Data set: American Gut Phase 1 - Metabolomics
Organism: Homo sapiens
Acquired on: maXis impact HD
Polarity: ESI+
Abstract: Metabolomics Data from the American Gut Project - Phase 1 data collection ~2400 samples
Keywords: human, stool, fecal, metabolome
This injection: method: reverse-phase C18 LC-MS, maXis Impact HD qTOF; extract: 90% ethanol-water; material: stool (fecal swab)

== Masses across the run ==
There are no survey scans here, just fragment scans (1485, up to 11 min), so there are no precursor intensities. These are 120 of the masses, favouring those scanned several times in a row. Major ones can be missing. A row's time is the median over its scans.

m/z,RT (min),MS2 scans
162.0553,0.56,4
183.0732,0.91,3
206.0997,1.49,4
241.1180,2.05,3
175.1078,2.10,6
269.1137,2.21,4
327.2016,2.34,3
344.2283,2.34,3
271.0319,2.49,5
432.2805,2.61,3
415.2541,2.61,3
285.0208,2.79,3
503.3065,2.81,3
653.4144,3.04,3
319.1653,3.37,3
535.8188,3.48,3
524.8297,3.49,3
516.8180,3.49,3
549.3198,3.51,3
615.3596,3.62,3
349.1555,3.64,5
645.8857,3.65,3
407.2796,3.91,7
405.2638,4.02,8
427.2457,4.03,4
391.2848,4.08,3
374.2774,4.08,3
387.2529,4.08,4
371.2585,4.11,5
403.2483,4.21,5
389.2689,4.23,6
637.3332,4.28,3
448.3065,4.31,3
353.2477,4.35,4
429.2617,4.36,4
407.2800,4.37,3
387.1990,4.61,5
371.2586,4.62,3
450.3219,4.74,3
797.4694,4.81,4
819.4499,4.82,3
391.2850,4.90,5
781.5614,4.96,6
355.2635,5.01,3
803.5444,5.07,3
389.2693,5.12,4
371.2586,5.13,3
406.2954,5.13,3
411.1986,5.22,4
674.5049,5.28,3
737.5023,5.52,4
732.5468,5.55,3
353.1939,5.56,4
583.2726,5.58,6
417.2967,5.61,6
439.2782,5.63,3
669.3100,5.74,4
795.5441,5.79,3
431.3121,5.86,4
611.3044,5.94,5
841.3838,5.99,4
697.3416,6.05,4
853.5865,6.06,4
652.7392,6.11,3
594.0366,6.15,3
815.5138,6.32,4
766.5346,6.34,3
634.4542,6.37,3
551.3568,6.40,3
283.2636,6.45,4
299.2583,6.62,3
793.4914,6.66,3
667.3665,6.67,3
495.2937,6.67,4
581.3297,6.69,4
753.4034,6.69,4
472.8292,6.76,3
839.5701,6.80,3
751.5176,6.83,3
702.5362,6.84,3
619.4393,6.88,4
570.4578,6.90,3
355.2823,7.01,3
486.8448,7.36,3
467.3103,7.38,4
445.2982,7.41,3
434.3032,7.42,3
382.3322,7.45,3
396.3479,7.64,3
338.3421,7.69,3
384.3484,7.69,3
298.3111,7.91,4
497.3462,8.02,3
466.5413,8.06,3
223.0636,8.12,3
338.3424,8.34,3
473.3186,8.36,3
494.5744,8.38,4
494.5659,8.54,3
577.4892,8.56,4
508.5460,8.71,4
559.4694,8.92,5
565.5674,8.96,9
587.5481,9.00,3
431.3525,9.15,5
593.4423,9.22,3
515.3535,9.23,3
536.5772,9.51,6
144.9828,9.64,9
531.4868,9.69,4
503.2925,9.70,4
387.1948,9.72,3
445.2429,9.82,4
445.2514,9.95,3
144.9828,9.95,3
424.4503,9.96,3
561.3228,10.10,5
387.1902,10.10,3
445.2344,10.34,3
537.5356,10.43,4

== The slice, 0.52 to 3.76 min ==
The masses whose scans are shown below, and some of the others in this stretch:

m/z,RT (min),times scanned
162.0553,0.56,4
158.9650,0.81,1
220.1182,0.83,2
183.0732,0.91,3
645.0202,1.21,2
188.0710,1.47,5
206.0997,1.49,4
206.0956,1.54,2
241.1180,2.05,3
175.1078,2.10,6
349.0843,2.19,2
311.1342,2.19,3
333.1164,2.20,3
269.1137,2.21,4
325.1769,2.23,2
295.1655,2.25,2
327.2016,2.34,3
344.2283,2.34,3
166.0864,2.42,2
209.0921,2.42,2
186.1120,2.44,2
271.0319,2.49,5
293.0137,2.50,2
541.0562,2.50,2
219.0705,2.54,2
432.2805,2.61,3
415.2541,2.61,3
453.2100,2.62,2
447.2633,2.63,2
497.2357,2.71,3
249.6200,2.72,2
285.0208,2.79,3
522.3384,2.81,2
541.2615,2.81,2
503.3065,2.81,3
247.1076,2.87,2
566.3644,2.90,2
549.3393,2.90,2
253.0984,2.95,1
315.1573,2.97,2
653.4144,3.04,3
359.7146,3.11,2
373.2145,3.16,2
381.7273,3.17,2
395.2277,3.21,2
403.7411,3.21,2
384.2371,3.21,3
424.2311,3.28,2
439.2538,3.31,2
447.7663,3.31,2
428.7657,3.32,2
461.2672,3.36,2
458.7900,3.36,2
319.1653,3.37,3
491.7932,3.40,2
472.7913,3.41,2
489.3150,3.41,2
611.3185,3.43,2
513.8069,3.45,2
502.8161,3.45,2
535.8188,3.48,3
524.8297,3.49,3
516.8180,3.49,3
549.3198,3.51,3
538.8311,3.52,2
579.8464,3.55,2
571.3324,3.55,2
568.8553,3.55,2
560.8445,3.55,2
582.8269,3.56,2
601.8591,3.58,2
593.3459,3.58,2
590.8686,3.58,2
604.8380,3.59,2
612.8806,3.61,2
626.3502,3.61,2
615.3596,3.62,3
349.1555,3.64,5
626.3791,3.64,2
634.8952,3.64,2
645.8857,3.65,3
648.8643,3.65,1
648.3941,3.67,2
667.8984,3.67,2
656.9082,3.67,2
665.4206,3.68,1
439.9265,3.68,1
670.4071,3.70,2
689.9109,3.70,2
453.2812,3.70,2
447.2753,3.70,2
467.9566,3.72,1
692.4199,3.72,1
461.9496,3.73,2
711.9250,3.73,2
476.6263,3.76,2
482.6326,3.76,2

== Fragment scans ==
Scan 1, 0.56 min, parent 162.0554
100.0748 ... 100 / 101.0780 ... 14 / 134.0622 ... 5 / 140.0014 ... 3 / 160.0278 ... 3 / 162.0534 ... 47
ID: Ion formula probably C9H8NO2+. This scan alone may not settle the call. Much of the strong signal is not assigned to this ion.

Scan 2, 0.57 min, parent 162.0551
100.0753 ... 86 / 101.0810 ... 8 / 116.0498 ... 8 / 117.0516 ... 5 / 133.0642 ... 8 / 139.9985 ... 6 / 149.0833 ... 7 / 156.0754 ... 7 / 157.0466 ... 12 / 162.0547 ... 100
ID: Composition C9H8NO2+; not identified further. This scan alone may not settle the call.

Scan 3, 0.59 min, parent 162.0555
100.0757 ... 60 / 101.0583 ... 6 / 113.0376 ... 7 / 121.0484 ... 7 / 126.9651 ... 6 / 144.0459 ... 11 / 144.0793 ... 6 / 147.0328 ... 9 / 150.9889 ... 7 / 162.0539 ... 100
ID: Composition C9H8NO2+; not identified further. This scan alone may not settle the call.

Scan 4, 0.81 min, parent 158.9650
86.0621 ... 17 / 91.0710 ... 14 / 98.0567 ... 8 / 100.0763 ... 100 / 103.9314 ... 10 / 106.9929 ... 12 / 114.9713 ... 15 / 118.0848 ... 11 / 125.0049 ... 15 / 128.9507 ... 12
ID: Likely salt cluster ion. This scan alone may not settle the call. (p = 0.68)

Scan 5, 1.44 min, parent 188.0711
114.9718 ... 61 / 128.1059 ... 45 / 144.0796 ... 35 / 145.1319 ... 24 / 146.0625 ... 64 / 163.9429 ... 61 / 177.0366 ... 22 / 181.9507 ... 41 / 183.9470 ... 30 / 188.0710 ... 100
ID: Composition C11H10NO2+; not identified further. This scan alone may not settle the call.

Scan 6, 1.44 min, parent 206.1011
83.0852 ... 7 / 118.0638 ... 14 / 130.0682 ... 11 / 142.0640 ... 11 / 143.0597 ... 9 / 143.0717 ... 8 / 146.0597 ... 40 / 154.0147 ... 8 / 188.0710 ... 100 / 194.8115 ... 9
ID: No formula scored well. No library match.

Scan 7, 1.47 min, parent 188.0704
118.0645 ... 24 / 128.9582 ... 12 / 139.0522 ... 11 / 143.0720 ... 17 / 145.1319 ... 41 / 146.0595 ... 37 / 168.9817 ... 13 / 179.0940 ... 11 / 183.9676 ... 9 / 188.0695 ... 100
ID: Composition C11H10NO2+; not identified further.

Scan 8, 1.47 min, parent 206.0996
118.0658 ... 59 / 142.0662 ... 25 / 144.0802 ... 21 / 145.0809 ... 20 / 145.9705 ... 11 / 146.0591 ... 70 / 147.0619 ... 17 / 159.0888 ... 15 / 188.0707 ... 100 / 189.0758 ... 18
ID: Small ions: 144.0802 C10H10N+, 118.0658 C8H8N+. No formula scored well. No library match.

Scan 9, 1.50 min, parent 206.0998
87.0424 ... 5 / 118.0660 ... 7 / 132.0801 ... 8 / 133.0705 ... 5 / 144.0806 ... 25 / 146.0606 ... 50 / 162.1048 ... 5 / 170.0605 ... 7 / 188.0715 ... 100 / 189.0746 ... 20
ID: Small ions: 144.0806 C10H10N+, 132.0801 C9H10N+. No formula scored well. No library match.

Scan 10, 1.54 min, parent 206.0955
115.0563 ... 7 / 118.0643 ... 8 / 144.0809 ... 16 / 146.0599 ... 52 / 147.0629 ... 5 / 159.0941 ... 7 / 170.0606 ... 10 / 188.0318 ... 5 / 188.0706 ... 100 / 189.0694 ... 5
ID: Small ions: 144.0809 C10H10N+. No formula scored well. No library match.

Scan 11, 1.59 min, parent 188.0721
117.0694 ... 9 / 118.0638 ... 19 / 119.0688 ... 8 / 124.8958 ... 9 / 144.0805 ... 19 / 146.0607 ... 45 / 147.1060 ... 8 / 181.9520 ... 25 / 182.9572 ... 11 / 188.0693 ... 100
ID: Mass differences fit C2H2O to 146.0607. Small ions: 144.0805 C10H10N+, 117.0694 C9H9+. No formula scored well. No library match.

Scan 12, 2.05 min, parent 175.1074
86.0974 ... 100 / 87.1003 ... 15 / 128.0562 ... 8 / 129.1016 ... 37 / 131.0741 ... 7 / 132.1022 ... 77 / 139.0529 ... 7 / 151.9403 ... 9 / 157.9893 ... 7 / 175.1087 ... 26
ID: Composition C7H15N2O3+; not identified further. This scan alone may not settle the call.

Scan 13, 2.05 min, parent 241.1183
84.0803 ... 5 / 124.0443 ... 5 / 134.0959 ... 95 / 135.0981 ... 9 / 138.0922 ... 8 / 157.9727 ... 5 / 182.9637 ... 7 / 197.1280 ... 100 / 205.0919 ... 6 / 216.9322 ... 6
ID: Likely formula C11H16N2O4 ([M+H]+, ion C11H17N2O4+). (p = 0.85). Class: Carboxylic acids and derivatives. This scan alone may not settle the call.
Peak assignments:
  197.1280 C10H17N2O2+
  134.0959 C9H12N+
  84.0803 C5H10N+
Chance of each structure for C11H16N2O4 [M+H]+:
  NC(CCCCn1cccc1C(=O)O)C(=O)O (in silico), p=11%
  not listed, p=89%

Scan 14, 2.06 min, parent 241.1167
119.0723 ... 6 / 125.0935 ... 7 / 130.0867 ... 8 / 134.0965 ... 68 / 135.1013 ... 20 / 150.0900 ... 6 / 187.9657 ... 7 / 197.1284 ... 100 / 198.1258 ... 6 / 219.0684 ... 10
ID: Likely formula C11H16N2O4 ([M+H]+, ion C11H17N2O4+). (p = 0.73).
Peak assignments:
  197.1284 C10H17N2O2+
  134.0965 C9H12N+
  130.0867 C6H12NO2+

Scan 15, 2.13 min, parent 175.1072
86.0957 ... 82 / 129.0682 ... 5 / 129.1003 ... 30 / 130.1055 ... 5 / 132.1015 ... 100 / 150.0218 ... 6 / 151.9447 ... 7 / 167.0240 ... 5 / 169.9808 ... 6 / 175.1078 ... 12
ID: Likely formula C7H14N2O3 ([M+H]+, ion C7H15N2O3+). (p = 0.82). Class: Carboxylic acids and derivatives. This scan alone may not settle the call.
Peak assignments:
  175.1078 C7H15N2O3+ (precursor)
  132.1015 C6H14NO2+
  86.0957 C5H12N+
Chance of each structure for C7H14N2O3 [M+H]+:
  2-(carbamoylamino)-3-methylpentanoic acid, CCC(C)C(NC(N)=O)C(=O)O, p=32%
  CC(C)CC(NC(N)=O)C(=O)O, p=3%
  not listed, p=65%

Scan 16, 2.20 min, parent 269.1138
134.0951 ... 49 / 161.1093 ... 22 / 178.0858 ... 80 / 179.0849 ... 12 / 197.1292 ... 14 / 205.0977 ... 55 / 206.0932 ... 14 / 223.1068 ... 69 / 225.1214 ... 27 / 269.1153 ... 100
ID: Mass differences fit CH2O2 to 223.1068, CH2O2 + H2O to 205.0977. Formula candidates: C12H17N2O5+ 0.63. Top candidate: [M+H]+ of C12H16N2O5. Assuming C12H17N2O5+: fragment formulas: 223.1068 C11H15N2O3+, 205.0977 C11H13N2O2+, 197.1292 C10H17N2O2+, 178.0858 C10H12NO2+. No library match.

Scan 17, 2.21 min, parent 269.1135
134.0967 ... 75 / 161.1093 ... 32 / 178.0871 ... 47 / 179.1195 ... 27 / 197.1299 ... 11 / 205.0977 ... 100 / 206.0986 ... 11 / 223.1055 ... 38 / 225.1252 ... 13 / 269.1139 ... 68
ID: Ion formula probably C12H17N2O5+. This scan alone may not settle the call.

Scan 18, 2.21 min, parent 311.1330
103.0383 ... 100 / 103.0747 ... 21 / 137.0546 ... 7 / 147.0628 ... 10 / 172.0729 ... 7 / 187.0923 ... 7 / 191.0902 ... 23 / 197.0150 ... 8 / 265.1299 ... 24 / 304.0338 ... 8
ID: Ion formula probably C12H23O9+. (p = 0.57).
Peak assignments:
  191.0902 C8H15O5+
  103.0747 C5H11O2+
  103.0383 C4H7O3+

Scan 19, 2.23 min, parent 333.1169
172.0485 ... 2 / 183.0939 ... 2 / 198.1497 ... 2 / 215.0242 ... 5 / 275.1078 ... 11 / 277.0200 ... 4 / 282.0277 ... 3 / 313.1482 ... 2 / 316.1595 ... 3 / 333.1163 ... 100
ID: Ion formula probably C12H22NaO9+. This scan alone may not settle the call.

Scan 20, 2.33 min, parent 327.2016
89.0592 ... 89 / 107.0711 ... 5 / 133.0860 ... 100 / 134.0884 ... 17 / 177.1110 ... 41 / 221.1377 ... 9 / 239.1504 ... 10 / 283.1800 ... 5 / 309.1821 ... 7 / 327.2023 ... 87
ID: C14H30O8, seen as [M+H]+; assigned to heptaethylene glycol, OCCOCCOCCOCCOCCOCCOCCO. (p = 0.92). Class: Organooxygen compounds. This scan alone may not settle the call.
Peak assignments:
  327.2023 C14H31O8+ (precursor)
  221.1377 C10H21O5+ from *CCOCCOCCOCCOCCO
  177.1110 C8H17O4+ from *CCOCCOCCOCCO
  133.0860 C6H13O3+ from *CCOCCOCCO
  89.0592 C4H9O2+ from *CCOCCO
Chance of each structure for C14H30O8 [M+H]+:
  heptaethylene glycol, OCCOCCOCCOCCOCCOCCOCCO, p=92%
  not listed, p=8%

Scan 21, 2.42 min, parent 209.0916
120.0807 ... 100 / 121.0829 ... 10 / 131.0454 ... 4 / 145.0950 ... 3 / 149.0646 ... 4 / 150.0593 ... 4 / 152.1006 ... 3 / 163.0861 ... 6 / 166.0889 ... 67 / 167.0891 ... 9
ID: Ion formula probably C10H13N2O3+. This spectrum alone may not be enough to confirm it. (p = 0.68).
Peak assignments:
  163.0861 C9H11N2O+
  120.0807 C8H10N+
Chance of each structure for C10H12N2O3 [M+H]+:
  N-carbamoylphenylalanine, NC(=O)NC(Cc1ccccc1)C(=O)O, p=46%
  not listed, p=54%

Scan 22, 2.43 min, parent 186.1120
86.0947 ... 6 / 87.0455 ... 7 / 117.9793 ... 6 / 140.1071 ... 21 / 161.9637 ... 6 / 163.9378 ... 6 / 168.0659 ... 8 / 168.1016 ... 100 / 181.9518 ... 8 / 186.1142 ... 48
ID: Likely formula C9H15NO3 ([M+H]+, ion C9H16NO3+). This scan alone may not settle the call. (p = 0.90).
Peak assignments:
  186.1142 C9H16NO3+ (precursor)
  168.1016 C9H14NO2+
  140.1071 C8H14NO+
Chance of each structure for C9H15NO3 [M+H]+:
  Ecgonine, CN1C2CCC1C(C(=O)O)C(O)C2, p=21%
  prima-1, O=C1C2CCN(CC2)C1(CO)CO, p=3%
  not listed, p=76%

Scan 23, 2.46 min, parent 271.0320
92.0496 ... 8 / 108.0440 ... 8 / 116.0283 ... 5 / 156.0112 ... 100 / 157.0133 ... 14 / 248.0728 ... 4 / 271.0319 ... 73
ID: Likely sulfamethizole, Cc1nnc(NS(=O)(=O)c2ccc(N)cc2)s1 (C9H10N4O2S2, [M+H]+). (p = 0.89). Class: Benzene and substituted derivatives.
Peak assignments:
  271.0319 C9H11N4O2S2+ (precursor)
  156.0112 C6H6NO2S+ from *S(=O)(=O)c1ccc(N)cc1
  116.0283 C3H6N3S+
  108.0440 C6H6NO+
  92.0496 C6H6N+ from *c1ccc(N)cc1
Chance of each structure for C9H10N4O2S2 [M+H]+:
  sulfamethizole, Cc1nnc(NS(=O)(=O)c2ccc(N)cc2)s1, p=89%
  not listed, p=11%

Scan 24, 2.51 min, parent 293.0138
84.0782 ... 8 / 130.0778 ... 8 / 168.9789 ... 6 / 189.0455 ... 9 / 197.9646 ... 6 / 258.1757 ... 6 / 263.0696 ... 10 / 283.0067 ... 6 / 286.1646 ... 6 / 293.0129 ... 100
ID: Appears at about the same time as scan 23, and the two masses fit one molecule, C9H10N4O2S2, as [M+H]+ there and [M+Na]+ here. So this ion is probably C9H10N4NaO2S2+.

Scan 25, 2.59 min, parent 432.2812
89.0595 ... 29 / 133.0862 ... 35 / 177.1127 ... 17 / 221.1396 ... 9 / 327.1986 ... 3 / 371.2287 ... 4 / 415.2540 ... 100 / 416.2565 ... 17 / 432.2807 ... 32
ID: Likely Nonaethylene glycol, OCCOCCOCCOCCOCCOCCOCCOCCOCCO (C18H38O10, [M+NH4]+). (p = 0.87). Class: Organooxygen compounds.
Peak assignments:
  432.2807 C18H42NO10+ (precursor)
  415.2540 C18H39O10+
  177.1127 C8H17O4+ from *CCOCCOCCOCCO
  133.0862 C6H13O3+ from *CCOCCOCCO
  89.0595 C4H9O2+ from *CCOCCO
Chance of each structure for C18H38O10 [M+NH4]+:
  Nonaethylene glycol, OCCOCCOCCOCCOCCOCCOCCOCCOCCO, p=87%
  not listed, p=13%

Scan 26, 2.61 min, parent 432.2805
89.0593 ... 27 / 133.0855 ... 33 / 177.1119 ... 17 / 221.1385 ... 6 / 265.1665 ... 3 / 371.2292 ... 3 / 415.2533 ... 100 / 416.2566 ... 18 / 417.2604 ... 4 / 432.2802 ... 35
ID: Likely Nonaethylene glycol, OCCOCCOCCOCCOCCOCCOCCOCCOCCO (C18H38O10, [M+NH4]+). (p = 0.87). Class: Organooxygen compounds.
Peak assignments:
  432.2802 C18H42NO10+ (precursor)
  415.2533 C18H39O10+
  221.1385 C10H21O5+ from *CCOCCOCCOCCOCCO
  177.1119 C8H17O4+ from *CCOCCOCCOCCO
  133.0855 C6H13O3+ from *CCOCCOCCO
  89.0593 C4H9O2+ from *CCOCCO
Chance of each structure for C18H38O10 [M+NH4]+:
  Nonaethylene glycol, OCCOCCOCCOCCOCCOCCOCCOCCOCCO, p=87%
  not listed, p=13%

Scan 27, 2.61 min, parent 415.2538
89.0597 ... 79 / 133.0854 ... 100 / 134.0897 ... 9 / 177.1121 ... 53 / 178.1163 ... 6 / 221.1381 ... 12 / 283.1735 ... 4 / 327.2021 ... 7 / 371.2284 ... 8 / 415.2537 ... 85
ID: Comes out with scan 25, and together they fit one molecule, C18H38O10, as [M+NH4]+ there and [M+H]+ here. Putatively Nonaethylene glycol (C18H38O10, [M+H]+): OCCOCCOCCOCCOCCOCCOCCOCCOCCO Isomers are not excluded. Compound class: Organic oxygen compounds > Organooxygen compounds.
Peak assignments:
  415.2537 C18H39O10+ (precursor)
  371.2284 C16H35O9+
  327.2021 C14H31O8+ from *OCCOCCOCCOCCOCCOCCOCCO
  283.1735 C12H27O7+ from *OCCOCCOCCOCCOCCOCCO
  221.1381 C10H21O5+ from *CCOCCOCCOCCOCCO
  177.1121 C8H17O4+ from *CCOCCOCCOCCO
  133.0854 C6H13O3+ from *CCOCCOCCO
  89.0597 C4H9O2+ from *CCOCCO

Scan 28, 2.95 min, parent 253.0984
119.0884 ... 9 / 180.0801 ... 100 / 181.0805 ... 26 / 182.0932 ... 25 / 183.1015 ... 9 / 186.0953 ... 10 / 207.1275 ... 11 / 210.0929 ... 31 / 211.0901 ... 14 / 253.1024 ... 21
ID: Mass differences fit HNCO to 210.0929. No formula scored well. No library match.

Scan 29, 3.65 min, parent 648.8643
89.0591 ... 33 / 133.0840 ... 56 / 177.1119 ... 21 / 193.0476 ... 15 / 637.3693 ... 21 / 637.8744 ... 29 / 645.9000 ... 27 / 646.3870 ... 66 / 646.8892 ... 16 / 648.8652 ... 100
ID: Small ions: 89.0591 C4H9O2+. Commonly read as 89.0591 (polyethylene glycol unit), though other structures fit. No formula scored well. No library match.

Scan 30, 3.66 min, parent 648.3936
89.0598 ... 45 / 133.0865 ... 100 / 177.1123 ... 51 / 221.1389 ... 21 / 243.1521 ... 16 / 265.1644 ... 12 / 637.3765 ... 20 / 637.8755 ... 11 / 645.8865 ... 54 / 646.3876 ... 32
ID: Ion formula probably C32H58NO12+. This scan alone may not settle the call. (p = 0.80).
Peak assignments:
  265.1644 C12H25O6+
  221.1389 C10H21O5+
  177.1123 C8H17O4+
  133.0865 C6H13O3+
  89.0598 C4H9O2+

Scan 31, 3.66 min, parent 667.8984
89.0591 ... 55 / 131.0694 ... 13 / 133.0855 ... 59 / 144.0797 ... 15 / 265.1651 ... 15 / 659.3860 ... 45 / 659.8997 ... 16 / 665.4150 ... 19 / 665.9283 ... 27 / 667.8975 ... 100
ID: Small ions: 144.0797 C10H10N+, 89.0591 C4H9O2+. Commonly read as 89.0591 (polyethylene glycol unit), though other structures fit. No formula scored well. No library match.

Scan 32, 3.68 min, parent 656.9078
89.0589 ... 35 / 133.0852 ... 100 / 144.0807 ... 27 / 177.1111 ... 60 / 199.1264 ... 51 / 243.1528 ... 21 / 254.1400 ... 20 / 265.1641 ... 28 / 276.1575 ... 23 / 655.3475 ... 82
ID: Small ions: 144.0807 C10H10N+, 89.0589 C4H9O2+. Commonly read as 89.0589 (polyethylene glycol unit), though other structures fit. No formula scored well. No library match.

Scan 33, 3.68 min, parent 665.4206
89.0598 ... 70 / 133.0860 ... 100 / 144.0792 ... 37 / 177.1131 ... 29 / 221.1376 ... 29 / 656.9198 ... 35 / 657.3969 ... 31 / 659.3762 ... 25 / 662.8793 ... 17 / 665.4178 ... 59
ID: Ion formula probably C32H66KO11+. This scan alone may not settle the call.

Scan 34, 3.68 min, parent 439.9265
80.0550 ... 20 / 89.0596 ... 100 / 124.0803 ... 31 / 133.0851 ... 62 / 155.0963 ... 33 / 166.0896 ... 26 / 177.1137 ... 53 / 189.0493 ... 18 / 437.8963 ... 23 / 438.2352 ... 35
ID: Small ions: 89.0596 C4H9O2+. Commonly read as 89.0596 (polyethylene glycol unit), though other structures fit. No formula scored well. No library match.

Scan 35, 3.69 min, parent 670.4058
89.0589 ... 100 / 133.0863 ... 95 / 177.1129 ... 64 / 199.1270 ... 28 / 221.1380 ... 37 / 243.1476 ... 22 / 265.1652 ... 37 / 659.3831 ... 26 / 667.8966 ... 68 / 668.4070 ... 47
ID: Small ions: 133.0863 C6H13O3+, 89.0589 C4H9O2+. Commonly read as 133.0863 (polyethylene glycol unit), 89.0589 (polyethylene glycol unit), though other structures fit. No formula scored well. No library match.

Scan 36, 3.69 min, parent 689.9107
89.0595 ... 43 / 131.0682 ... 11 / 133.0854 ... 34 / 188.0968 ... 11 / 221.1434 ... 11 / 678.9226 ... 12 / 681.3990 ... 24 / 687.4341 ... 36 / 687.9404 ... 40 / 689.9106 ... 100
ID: Small ions: 89.0595 C4H9O2+. Commonly read as 89.0595 (polyethylene glycol unit), though other structures fit. No formula scored well. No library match.

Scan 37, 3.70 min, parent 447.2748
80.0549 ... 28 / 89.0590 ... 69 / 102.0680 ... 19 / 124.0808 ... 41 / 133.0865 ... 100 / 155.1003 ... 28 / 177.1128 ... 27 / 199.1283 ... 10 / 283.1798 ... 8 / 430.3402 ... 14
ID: Ion formula probably C26H39O6+. This scan alone may not settle the call. (p = 0.77)

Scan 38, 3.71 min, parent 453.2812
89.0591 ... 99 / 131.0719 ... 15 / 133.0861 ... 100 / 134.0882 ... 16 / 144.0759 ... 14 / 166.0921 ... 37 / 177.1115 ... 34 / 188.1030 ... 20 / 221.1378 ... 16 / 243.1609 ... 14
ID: Small ions: 144.0759 C5H10N3O2+, 133.0861 C6H13O3+, 89.0591 C4H9O2+. Commonly read as 133.0861 (polyethylene glycol unit), 89.0591 (polyethylene glycol unit), though other structures fit. No formula scored well. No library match.

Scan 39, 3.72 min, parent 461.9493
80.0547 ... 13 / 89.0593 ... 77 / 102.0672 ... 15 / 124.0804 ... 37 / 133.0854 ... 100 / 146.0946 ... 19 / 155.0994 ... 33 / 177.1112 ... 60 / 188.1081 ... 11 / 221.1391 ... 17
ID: Small ions: 89.0593 C4H9O2+. Commonly read as 89.0593 (polyethylene glycol unit), though other structures fit. No formula scored well. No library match.

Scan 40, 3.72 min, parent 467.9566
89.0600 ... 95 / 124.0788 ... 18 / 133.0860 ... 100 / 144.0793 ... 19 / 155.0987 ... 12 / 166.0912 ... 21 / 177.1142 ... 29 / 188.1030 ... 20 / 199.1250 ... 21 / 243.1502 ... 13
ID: Small ions: 133.0860 C6H13O3+, 89.0600 C4H9O2+. Commonly read as 133.0860 (polyethylene glycol unit), 89.0600 (polyethylene glycol unit), though other structures fit. No formula scored well. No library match.

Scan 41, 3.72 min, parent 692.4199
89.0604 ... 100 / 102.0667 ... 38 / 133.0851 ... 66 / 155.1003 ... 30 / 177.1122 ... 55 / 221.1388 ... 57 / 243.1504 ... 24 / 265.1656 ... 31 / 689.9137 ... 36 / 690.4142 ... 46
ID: Ion formula probably C34H62NO13+. This scan alone may not settle the call. (p = 0.80).
Peak assignments:
  265.1656 C12H25O6+
  221.1388 C10H21O5+
  177.1122 C8H17O4+
  133.0851 C6H13O3+
  89.0604 C4H9O2+

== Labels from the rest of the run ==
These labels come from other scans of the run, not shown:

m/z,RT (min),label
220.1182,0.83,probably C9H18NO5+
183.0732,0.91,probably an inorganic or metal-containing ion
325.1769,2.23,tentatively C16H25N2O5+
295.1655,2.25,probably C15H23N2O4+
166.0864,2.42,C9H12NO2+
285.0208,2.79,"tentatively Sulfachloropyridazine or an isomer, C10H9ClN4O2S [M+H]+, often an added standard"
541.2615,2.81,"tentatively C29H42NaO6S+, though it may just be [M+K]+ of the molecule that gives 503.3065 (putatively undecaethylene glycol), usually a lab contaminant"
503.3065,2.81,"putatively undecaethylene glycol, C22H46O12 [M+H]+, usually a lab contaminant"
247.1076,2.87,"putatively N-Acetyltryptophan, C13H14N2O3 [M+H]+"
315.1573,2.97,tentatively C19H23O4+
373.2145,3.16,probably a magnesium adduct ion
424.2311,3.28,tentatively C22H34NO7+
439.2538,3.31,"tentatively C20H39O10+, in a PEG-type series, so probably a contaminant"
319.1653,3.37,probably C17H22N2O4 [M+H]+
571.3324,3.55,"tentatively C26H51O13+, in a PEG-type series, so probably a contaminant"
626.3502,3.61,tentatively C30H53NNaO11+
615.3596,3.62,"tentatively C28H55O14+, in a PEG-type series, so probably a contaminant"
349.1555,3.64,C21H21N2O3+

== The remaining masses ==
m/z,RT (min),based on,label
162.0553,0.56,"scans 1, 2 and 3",tentatively C9H8NO2+ (the spectrum may be mixed)
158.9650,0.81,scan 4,probably a salt cluster ion
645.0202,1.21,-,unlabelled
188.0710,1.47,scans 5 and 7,probably C11H10NO2+
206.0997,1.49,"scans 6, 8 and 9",unlabelled
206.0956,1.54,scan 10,unlabelled
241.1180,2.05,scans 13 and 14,probably C11H16N2O4 [M+H]+
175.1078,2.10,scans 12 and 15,probably C7H14N2O3 [M+H]+
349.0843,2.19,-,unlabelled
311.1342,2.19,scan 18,tentatively C12H23O9+
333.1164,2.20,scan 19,tentatively C12H22NaO9+
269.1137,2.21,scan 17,tentatively C12H17N2O5+
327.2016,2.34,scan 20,"likely heptaethylene glycol, C14H30O8 [M+H]+, usually a lab contaminant"
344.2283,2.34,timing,"probably [M+NH4]+ of the molecule that gives 327.2016 (likely heptaethylene glycol), usually a lab contaminant"
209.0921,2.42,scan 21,tentatively C10H13N2O3+
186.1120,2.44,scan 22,probably C9H15NO3 [M+H]+
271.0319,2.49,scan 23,"likely sulfamethizole, C9H10N4O2S2 [M+H]+, often an added standard"
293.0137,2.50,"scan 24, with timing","probably [M+Na]+ of the molecule that gives 271.0319 (likely sulfamethizole), often an added standard"
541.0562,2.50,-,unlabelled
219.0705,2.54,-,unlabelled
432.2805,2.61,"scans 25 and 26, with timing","probably [M+NH4]+ of the molecule that gives 415.2541 (putatively Nonaethylene glycol), usually a lab contaminant"
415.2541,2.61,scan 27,"putatively Nonaethylene glycol, C18H38O10 [M+H]+, usually a lab contaminant"
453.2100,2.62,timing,"probably [M+K]+ of the molecule that gives 415.2541 (putatively Nonaethylene glycol), usually a lab contaminant"
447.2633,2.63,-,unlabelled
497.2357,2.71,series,"probably an ethoxylated polymer, one of a series 44.026 Da apart in neutral mass"
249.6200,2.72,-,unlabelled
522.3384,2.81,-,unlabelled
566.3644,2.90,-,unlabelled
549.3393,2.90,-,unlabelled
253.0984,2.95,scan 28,unlabelled
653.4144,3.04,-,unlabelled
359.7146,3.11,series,"probably an ethoxylated polymer, one of a series 44.026 Da apart in neutral mass"
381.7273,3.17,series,"probably an ethoxylated polymer, one of a series 44.026 Da apart in neutral mass"
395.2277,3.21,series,"probably an ethoxylated polymer, one of a series 44.026 Da apart in neutral mass"
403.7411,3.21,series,"probably an ethoxylated polymer, one of a series 44.026 Da apart in neutral mass"
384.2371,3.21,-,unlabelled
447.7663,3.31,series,"probably an ethoxylated polymer, one of a series 44.026 Da apart in neutral mass"
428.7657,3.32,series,"probably an ethoxylated polymer, one of a series 44.026 Da apart in neutral mass"
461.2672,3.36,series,"probably an ethoxylated polymer, one of a series 44.026 Da apart in neutral mass"
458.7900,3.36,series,"probably an ethoxylated polymer, one of a series 44.026 Da apart in neutral mass"
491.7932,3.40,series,"probably an ethoxylated polymer, one of a series 44.026 Da apart in neutral mass"
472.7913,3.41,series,"probably an ethoxylated polymer, one of a series 44.026 Da apart in neutral mass"
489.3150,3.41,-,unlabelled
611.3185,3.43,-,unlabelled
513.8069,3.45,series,"probably an ethoxylated polymer, one of a series 44.026 Da apart in neutral mass"
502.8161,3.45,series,"probably an ethoxylated polymer, one of a series 44.026 Da apart in neutral mass"
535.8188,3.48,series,"probably an ethoxylated polymer, one of a series 44.026 Da apart in neutral mass"
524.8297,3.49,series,"probably an ethoxylated polymer, one of a series 44.026 Da apart in neutral mass"
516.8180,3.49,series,"probably an ethoxylated polymer, one of a series 44.026 Da apart in neutral mass"
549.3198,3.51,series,"probably an ethoxylated polymer, one of a series 44.026 Da apart in neutral mass"
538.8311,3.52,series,"probably an ethoxylated polymer, one of a series 44.026 Da apart in neutral mass"
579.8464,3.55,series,"probably an ethoxylated polymer, one of a series 44.026 Da apart in neutral mass"
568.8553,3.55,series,"probably an ethoxylated polymer, one of a series 44.026 Da apart in neutral mass"
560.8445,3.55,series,"probably an ethoxylated polymer, one of a series 44.026 Da apart in neutral mass"
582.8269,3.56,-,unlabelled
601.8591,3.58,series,"probably an ethoxylated polymer, one of a series 44.026 Da apart in neutral mass"
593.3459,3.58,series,"probably an ethoxylated polymer, one of a series 44.026 Da apart in neutral mass"
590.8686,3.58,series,"probably an ethoxylated polymer, one of a series 44.026 Da apart in neutral mass"
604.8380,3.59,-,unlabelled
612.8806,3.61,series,"probably an ethoxylated polymer, one of a series 44.026 Da apart in neutral mass"
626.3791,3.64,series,"probably an ethoxylated polymer, one of a series 44.026 Da apart in neutral mass"
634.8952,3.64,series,"probably an ethoxylated polymer, one of a series 44.026 Da apart in neutral mass"
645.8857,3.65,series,"probably an ethoxylated polymer, one of a series 44.026 Da apart in neutral mass"
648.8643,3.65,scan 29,unlabelled
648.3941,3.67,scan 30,"tentatively C32H58NO12+, in a PEG-type series, so probably a contaminant"
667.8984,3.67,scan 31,unlabelled
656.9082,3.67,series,"probably an ethoxylated polymer, one of a series 44.026 Da apart in neutral mass"
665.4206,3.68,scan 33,tentatively C32H66KO11+
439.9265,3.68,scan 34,unlabelled
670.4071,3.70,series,"probably an ethoxylated polymer, one of a series 44.026 Da apart in neutral mass"
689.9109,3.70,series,"probably an ethoxylated polymer, one of a series 44.026 Da apart in neutral mass"
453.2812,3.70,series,"probably an ethoxylated polymer, one of a series 44.026 Da apart in neutral mass"
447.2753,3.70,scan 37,"tentatively C26H39O6+, in a PEG-type series, so probably a contaminant"
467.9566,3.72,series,"probably an ethoxylated polymer, one of a series 44.026 Da apart in neutral mass"
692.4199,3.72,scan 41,"tentatively C34H62NO13+, in a PEG-type series, so probably a contaminant"
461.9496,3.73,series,"probably an ethoxylated polymer, one of a series 44.026 Da apart in neutral mass"
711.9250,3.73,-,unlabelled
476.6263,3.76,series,"probably an ethoxylated polymer, one of a series 44.026 Da apart in neutral mass"
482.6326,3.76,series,"probably an ethoxylated polymer, one of a series 44.026 Da apart in neutral mass"

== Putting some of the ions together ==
- At 2.34 min, 2 masses probably come from one molecule, likely heptaethylene glycol (C14H30O8), usually a lab contaminant: 327.2016 [M+H]+ and 344.2283 [M+NH4]+.
- At 2.49 min, 2 masses probably come from one molecule, likely sulfamethizole (C9H10N4O2S2), often an added standard: 271.0319 [M+H]+ and 293.0137 [M+Na]+.
- At 2.61 min, 3 masses probably come from one molecule, putatively Nonaethylene glycol (C18H38O10), usually a lab contaminant: 415.2541 [M+H]+, 432.2805 [M+NH4]+ and 453.2100 [M+K]+.